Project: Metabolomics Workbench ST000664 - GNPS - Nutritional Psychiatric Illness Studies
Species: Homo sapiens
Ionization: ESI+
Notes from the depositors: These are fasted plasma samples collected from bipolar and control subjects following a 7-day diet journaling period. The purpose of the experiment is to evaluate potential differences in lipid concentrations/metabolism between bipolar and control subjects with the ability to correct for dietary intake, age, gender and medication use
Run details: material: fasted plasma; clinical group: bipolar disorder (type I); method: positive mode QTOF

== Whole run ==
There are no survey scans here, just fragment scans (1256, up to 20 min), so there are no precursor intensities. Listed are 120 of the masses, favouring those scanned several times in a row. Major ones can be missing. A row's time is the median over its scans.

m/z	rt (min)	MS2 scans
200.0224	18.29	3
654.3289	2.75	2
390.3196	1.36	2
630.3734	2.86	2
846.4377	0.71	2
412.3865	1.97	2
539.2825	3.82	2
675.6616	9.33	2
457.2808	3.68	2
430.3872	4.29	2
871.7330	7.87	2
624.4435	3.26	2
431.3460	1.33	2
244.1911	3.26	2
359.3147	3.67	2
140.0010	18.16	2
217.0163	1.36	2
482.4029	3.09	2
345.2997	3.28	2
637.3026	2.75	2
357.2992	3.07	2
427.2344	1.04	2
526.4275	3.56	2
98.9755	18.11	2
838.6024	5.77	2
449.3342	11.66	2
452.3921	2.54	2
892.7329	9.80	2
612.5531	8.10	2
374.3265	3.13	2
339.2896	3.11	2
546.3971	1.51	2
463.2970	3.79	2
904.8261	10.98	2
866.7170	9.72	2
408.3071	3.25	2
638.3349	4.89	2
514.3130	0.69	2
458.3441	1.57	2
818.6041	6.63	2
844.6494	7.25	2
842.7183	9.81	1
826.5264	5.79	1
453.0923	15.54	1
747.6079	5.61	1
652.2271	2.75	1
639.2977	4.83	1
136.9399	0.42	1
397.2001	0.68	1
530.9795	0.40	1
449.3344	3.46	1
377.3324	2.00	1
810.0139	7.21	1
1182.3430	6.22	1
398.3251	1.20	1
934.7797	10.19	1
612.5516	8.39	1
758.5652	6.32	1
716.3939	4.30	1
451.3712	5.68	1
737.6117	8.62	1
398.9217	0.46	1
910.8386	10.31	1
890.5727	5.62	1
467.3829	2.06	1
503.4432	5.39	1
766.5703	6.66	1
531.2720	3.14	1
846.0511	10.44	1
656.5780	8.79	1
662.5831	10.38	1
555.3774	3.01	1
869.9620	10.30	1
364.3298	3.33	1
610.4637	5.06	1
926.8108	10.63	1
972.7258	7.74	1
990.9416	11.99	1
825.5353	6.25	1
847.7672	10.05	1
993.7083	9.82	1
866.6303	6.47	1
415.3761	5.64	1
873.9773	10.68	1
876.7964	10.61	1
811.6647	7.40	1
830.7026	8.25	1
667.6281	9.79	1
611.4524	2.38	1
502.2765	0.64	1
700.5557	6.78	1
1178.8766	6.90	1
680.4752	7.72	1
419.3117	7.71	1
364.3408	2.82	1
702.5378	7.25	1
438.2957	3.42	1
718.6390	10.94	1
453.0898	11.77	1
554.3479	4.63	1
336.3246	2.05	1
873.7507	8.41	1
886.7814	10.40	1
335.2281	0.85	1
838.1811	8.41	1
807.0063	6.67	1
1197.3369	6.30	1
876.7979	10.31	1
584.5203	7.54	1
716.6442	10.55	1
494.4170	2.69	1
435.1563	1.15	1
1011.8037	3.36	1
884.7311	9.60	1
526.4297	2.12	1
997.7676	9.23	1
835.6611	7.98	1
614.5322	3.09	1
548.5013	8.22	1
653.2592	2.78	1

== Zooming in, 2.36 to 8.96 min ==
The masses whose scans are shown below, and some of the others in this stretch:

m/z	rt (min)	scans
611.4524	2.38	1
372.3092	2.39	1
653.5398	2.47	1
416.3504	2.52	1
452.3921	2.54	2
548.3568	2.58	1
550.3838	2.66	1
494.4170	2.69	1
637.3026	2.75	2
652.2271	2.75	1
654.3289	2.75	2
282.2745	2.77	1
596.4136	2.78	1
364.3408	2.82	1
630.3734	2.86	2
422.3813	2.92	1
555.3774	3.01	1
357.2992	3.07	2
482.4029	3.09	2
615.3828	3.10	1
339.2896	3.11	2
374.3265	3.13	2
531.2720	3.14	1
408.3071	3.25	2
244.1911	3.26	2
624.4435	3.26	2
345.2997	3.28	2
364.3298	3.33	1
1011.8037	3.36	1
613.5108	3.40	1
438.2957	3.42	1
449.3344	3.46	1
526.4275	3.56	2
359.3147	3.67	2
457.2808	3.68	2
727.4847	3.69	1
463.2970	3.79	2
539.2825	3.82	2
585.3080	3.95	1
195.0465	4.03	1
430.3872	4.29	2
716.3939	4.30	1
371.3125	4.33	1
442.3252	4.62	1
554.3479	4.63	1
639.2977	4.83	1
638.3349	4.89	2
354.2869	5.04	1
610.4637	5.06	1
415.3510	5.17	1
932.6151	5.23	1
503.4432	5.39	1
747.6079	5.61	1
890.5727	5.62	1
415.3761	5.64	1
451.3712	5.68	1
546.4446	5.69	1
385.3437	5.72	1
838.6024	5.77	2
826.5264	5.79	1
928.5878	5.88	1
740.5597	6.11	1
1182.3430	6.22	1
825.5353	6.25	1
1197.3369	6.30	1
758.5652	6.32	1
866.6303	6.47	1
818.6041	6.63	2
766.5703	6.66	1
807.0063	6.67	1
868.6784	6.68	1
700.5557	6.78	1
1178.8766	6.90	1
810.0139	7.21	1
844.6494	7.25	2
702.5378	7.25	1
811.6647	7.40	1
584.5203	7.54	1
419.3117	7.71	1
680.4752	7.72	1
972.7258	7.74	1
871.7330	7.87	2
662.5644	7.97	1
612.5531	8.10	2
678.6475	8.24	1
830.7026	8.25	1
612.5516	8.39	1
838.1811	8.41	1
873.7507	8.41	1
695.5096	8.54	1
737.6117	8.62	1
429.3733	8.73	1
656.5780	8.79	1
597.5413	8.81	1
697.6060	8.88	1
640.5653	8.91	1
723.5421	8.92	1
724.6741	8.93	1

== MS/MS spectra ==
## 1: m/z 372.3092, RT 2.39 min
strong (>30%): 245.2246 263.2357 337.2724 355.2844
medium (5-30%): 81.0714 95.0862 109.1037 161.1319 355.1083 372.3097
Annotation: Lipid MG 18:2 (C21H38O4, [M+NH4]+); chains and positions are not fixed.
Peak formulas, by exact mass:
  95.0862 = C7H11+
  161.1319 = C12H17+
  263.2357 = C18H31O+
  337.2724 = C21H37O3+
  355.2844 = C21H39O4+
  372.3097 = C21H42NO4+ (precursor)

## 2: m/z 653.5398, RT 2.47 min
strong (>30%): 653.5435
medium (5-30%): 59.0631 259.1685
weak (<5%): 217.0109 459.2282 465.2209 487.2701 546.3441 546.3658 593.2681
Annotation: Tentative composition C38H73N2O6+. Another ion of the same compound would help confirm this.

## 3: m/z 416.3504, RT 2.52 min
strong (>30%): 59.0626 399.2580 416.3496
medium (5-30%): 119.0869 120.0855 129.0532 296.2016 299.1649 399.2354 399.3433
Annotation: Tentative composition C27H46NO2+. This spectrum alone may not be enough to confirm it.

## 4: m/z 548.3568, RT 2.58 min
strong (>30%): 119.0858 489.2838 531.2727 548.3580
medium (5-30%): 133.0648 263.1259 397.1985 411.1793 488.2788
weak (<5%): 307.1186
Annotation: Neutral losses: C3H9N to 489.2838. Small ions: 119.0858 C9H11+. Formula: undetermined. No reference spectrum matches.

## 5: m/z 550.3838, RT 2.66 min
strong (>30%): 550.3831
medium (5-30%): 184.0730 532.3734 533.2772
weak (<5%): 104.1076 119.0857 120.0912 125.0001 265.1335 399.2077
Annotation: LPC 20:1, C28H56NO7P, [M+H]+; lysophosphatidylcholine by its class-specific fragments.
Peak formulas, by exact mass:
  104.1076 = C5H14NO+
  119.0857 = C9H11+
  125.0001 = C2H6O4P+
  184.0730 = C5H15NO4P+
  532.3734 = C28H55NO6P+
  550.3831 = C28H57NO7P+ (precursor)

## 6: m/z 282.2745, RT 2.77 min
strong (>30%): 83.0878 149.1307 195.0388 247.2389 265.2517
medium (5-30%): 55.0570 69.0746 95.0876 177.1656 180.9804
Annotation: Neutral losses: H2O + NH3 to 247.2389. Formula: undetermined. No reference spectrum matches.

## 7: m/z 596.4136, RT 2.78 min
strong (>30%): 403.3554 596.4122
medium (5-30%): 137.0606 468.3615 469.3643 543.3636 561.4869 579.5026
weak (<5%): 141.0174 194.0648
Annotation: Likely formula C33H54O8 ([M+NH4]+, ion C33H58NO8+).
Peak formulas, by exact mass:
  137.0606 = C8H9O2+
  403.3554 = C27H47O2+
  469.3643 = C31H49O3+
  596.4122 = C33H58NO8+ (precursor)

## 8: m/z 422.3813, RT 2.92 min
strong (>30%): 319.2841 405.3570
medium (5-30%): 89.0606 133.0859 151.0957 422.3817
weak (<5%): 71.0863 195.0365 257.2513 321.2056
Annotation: Likely formula C23H48O5 ([M+NH4]+, ion C23H52NO5+). Class: Organooxygen compounds.
Peak formulas, by exact mass:
  151.0957 = C6H15O4+
  319.2841 = C18H39O4+
  405.3570 = C23H49O5+
  422.3817 = C23H52NO5+ (precursor)

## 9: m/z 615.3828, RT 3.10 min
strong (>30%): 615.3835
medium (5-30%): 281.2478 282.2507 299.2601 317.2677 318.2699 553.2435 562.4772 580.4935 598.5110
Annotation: Ion formula C34H56NaO8+; adduct and structure open. Another ion of the same compound would help confirm this.

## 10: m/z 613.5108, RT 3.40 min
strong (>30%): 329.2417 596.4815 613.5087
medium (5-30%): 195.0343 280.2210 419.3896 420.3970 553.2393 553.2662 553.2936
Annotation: Ranked ion formulas (unconfirmed): C35H69N2O6+, score 0.27. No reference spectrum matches.

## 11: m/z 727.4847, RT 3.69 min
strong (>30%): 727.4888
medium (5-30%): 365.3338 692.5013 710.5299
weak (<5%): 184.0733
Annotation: Tentative composition C42H67N2O8+. Another ion of the same compound would help confirm this.

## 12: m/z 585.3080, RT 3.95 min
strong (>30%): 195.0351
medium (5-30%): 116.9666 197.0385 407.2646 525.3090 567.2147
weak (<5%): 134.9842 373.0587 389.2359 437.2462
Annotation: Ranked ion formulas (unconfirmed): C30H51O7P2+, score 0.24. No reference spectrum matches.

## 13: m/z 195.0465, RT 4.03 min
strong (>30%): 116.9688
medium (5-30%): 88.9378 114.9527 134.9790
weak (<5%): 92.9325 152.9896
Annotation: Reads as inorganic or metal-containing ion.

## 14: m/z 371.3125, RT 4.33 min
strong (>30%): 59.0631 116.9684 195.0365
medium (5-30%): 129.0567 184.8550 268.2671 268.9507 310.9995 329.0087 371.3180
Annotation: Ion formula C22H43O4+; adduct and structure open. This scan alone may not settle the call. Some main peaks are unassigned, so the spectrum may be mixed.

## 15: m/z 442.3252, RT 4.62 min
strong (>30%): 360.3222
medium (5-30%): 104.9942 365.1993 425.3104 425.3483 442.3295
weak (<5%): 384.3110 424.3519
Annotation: Ranked ion formulas (unconfirmed): C23H44N3O5+, score 0.14. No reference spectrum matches.

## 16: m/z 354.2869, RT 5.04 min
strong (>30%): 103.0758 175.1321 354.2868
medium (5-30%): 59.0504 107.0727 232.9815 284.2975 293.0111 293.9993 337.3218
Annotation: Likely formula C17H36O6 ([M+NH4]+, ion C17H40NO6+). Class: Organooxygen compounds.
Ranked candidates for C17H36O6 [M+NH4]+:
  CCCCOCCOCCOCOCCOCCOCCCC 0.35
  not listed 0.65
Peak formulas, by exact mass:
  59.0504 = C3H7O+
  103.0758 = C5H11O2+
  175.1321 = C9H19O3+
  354.2868 = C17H40NO6+ (precursor)

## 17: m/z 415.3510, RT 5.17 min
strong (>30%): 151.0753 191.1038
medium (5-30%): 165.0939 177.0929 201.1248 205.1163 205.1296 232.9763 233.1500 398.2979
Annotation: Tentative composition C28H47O2+. This scan alone may not settle the call.

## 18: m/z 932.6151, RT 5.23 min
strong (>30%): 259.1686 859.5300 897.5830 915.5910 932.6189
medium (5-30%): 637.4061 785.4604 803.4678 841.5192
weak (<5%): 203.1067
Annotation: Neutral losses: NH3 to 915.5910, H2O + NH3 to 897.5830. Formula: undetermined. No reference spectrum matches.

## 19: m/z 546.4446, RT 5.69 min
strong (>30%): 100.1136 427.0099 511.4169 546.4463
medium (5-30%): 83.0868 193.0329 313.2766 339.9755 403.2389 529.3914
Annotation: Small ions: 100.1136 C6H14N+, 83.0868 C6H11+. Formula: undetermined. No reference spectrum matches.

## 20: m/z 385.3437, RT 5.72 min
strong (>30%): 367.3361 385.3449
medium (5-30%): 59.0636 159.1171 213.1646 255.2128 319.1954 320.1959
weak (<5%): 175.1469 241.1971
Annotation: Likely formula C27H44O ([M+H]+, ion C27H45O+). Class: Steroids and steroid derivatives.
Ranked candidates:
  Vitamin D3, C=C1CCC(O)CC1=CC=C1CCCC2(C)C1CCC2C(C)CCCC(C)C as [M+H]+ 0.05
  Previtamin D3, CC1=C(C=CC2=CCCC3(C)C2CCC3C(C)CCCC(C)C)CC(O)CC1 as [M+H]+ 0.04
  7alpha-Hydroxycholesterol, CC(C)CCCC(C)C1CCC2C3C(O)C=C4CC(O)CCC4(C)C3CCC12C as [M+H-H2O]+ 0.04
  not listed 0.87
Peak formulas, by exact mass:
  159.1171 = C12H15+
  175.1469 = C13H19+
  213.1646 = C16H21+
  241.1971 = C18H25+
  255.2128 = C19H27+
  367.3361 = C27H43+
  385.3449 = C27H45O+ (precursor)

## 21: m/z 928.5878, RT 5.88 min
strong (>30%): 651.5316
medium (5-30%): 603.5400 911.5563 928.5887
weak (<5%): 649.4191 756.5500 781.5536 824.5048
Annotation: Tentative composition C49H87NO13P+.

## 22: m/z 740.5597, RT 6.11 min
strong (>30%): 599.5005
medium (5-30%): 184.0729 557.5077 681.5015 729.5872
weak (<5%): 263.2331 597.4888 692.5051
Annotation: Tentative composition C42H79NO7P+. This scan alone may not settle the call.
Peak formulas, by exact mass:
  184.0729 = C5H15NO4P+

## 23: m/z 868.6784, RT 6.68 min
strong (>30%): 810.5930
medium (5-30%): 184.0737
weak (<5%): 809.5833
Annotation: A weak lead: PC 40:0, C48H96NO8P, [M+Na]+.
Peak formulas, by exact mass:
  810.5930 = C44H86NNaO8P+

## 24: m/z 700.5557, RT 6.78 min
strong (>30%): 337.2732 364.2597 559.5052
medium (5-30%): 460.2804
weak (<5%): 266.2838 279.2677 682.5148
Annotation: Ranked ion formulas (unconfirmed): C40H79NO6P+, score 0.26. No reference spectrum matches.

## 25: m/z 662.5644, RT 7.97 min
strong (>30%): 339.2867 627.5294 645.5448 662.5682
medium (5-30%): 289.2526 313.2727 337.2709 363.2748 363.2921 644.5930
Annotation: Ion formula C41H76NO5+; adduct and structure open.

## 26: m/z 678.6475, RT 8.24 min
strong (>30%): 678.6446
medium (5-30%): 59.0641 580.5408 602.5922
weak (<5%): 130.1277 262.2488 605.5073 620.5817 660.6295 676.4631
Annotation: Reads as inorganic or metal-containing ion.

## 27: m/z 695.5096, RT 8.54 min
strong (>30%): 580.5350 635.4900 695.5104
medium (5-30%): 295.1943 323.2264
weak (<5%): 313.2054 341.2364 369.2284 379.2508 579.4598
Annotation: Neutral losses: C2H4O2 to 635.4900. Ranked ion formulas (unconfirmed): C39H72N2O6P+, score 0.09. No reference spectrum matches.

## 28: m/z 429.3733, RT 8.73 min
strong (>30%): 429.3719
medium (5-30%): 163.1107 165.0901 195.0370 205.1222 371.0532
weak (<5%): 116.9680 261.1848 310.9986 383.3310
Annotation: Likely formula C29H48O2 ([M+H]+, ion C29H49O2+).

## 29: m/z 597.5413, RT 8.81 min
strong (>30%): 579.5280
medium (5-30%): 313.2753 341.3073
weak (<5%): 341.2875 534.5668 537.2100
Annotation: Ion formula C37H73O5+; adduct and structure open. Another ion of the same compound would help confirm this.

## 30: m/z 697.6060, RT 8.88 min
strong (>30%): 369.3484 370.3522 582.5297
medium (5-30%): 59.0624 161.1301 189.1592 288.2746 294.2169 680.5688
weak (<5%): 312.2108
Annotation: Tentative composition C41H81N2O6+. Another ion of the same compound would help confirm this.

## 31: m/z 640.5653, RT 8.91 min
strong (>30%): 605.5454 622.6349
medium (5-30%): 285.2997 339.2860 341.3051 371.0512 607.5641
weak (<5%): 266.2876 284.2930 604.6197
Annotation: Reads as inorganic or metal-containing ion.

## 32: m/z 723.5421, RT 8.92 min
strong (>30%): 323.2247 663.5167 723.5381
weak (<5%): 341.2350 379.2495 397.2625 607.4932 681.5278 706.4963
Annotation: Ranked ion formulas (unconfirmed): C42H75O9+, score 0.11. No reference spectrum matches.

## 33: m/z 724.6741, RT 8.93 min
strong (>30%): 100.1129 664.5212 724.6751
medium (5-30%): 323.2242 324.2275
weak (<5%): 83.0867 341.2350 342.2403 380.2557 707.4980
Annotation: Small ions: 100.1129 C6H14N+, 83.0867 C6H11+. Formula: undetermined. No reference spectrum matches.

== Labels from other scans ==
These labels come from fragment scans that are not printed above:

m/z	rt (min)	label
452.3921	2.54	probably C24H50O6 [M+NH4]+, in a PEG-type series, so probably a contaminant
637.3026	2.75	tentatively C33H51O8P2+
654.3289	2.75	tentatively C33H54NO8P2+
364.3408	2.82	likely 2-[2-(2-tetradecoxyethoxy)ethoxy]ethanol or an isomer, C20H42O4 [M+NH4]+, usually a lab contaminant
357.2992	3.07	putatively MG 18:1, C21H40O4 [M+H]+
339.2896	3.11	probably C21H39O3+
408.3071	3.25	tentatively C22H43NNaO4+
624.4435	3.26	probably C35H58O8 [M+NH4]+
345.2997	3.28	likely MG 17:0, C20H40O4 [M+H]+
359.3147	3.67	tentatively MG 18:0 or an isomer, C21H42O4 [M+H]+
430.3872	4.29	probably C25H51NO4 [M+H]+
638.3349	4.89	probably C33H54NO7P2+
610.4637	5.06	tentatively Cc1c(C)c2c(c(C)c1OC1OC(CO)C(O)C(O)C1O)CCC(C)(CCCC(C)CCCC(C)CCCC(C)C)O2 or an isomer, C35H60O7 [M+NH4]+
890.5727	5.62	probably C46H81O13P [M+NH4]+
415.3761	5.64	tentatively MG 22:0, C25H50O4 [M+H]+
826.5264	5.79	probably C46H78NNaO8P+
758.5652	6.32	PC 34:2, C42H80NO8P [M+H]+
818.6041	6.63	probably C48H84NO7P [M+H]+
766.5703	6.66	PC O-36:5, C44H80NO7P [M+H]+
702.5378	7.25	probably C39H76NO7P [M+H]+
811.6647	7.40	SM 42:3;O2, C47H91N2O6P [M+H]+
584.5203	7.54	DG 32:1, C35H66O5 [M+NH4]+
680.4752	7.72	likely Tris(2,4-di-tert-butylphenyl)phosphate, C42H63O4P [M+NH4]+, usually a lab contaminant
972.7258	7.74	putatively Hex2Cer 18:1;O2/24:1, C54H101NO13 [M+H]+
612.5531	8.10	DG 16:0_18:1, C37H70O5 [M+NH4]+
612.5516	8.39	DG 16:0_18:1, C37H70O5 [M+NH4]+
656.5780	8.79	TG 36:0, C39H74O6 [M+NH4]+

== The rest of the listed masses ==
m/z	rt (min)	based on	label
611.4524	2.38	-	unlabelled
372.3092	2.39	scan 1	MG 18:2, C21H38O4 [M+NH4]+
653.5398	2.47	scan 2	tentatively C38H73N2O6+
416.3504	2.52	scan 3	tentatively C27H46NO2+
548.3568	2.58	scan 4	unlabelled
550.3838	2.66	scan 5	LPC 20:1, C28H56NO7P [M+H]+
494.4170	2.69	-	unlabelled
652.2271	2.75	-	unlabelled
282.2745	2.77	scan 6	unlabelled
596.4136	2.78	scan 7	probably C33H54O8 [M+NH4]+
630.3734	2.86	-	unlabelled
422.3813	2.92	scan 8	probably C23H48O5 [M+NH4]+
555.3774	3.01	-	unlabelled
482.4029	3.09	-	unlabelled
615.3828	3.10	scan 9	probably C34H56NaO8+
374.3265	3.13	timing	probably [M+NH4]+ of the molecule that gives 357.2992 (putatively MG 18:1)
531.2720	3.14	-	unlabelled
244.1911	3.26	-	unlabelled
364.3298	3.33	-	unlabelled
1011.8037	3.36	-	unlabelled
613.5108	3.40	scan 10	unlabelled
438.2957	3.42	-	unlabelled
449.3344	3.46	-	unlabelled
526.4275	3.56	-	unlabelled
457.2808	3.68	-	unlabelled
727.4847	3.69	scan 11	tentatively C42H67N2O8+
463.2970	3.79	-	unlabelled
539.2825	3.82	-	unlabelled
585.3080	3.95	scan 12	unlabelled
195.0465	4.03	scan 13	probably an inorganic or metal-containing ion
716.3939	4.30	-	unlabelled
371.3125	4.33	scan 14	probably C22H43O4+ (the spectrum may be mixed)
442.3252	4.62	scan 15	unlabelled
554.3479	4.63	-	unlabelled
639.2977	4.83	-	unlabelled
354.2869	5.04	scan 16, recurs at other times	probably C17H36O6 [M+NH4]+ (perhaps background, or a peak's tail)
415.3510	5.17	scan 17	tentatively C28H47O2+
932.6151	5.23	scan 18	unlabelled
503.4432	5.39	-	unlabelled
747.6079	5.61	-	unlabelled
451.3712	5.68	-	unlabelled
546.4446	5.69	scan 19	unlabelled
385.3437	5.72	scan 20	probably C27H44O [M+H]+
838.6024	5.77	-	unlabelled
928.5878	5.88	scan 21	tentatively C49H87NO13P+
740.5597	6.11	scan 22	tentatively C42H79NO7P+
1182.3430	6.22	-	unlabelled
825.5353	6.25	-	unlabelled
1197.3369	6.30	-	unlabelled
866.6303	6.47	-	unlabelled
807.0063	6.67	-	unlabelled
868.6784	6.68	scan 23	tentatively PC 40:0, C48H96NO8P [M+Na]+
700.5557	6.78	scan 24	unlabelled
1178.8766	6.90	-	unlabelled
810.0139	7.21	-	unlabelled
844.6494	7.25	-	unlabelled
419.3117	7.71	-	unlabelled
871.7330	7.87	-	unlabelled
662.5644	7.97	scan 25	probably C41H76NO5+
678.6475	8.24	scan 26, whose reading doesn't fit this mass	unlabelled
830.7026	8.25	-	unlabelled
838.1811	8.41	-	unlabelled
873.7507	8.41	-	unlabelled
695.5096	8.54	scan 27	unlabelled
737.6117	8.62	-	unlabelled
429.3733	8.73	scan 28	probably C29H48O2 [M+H]+
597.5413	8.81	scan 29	probably C37H73O5+
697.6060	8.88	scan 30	tentatively C41H81N2O6+
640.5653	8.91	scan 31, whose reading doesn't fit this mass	unlabelled
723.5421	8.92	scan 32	unlabelled
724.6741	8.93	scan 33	unlabelled

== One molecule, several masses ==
- At 3.07 min, 2 masses probably come from one molecule, putatively MG 18:1 (C21H40O4): 357.2992 [M+H]+ and 374.3265 [M+NH4]+.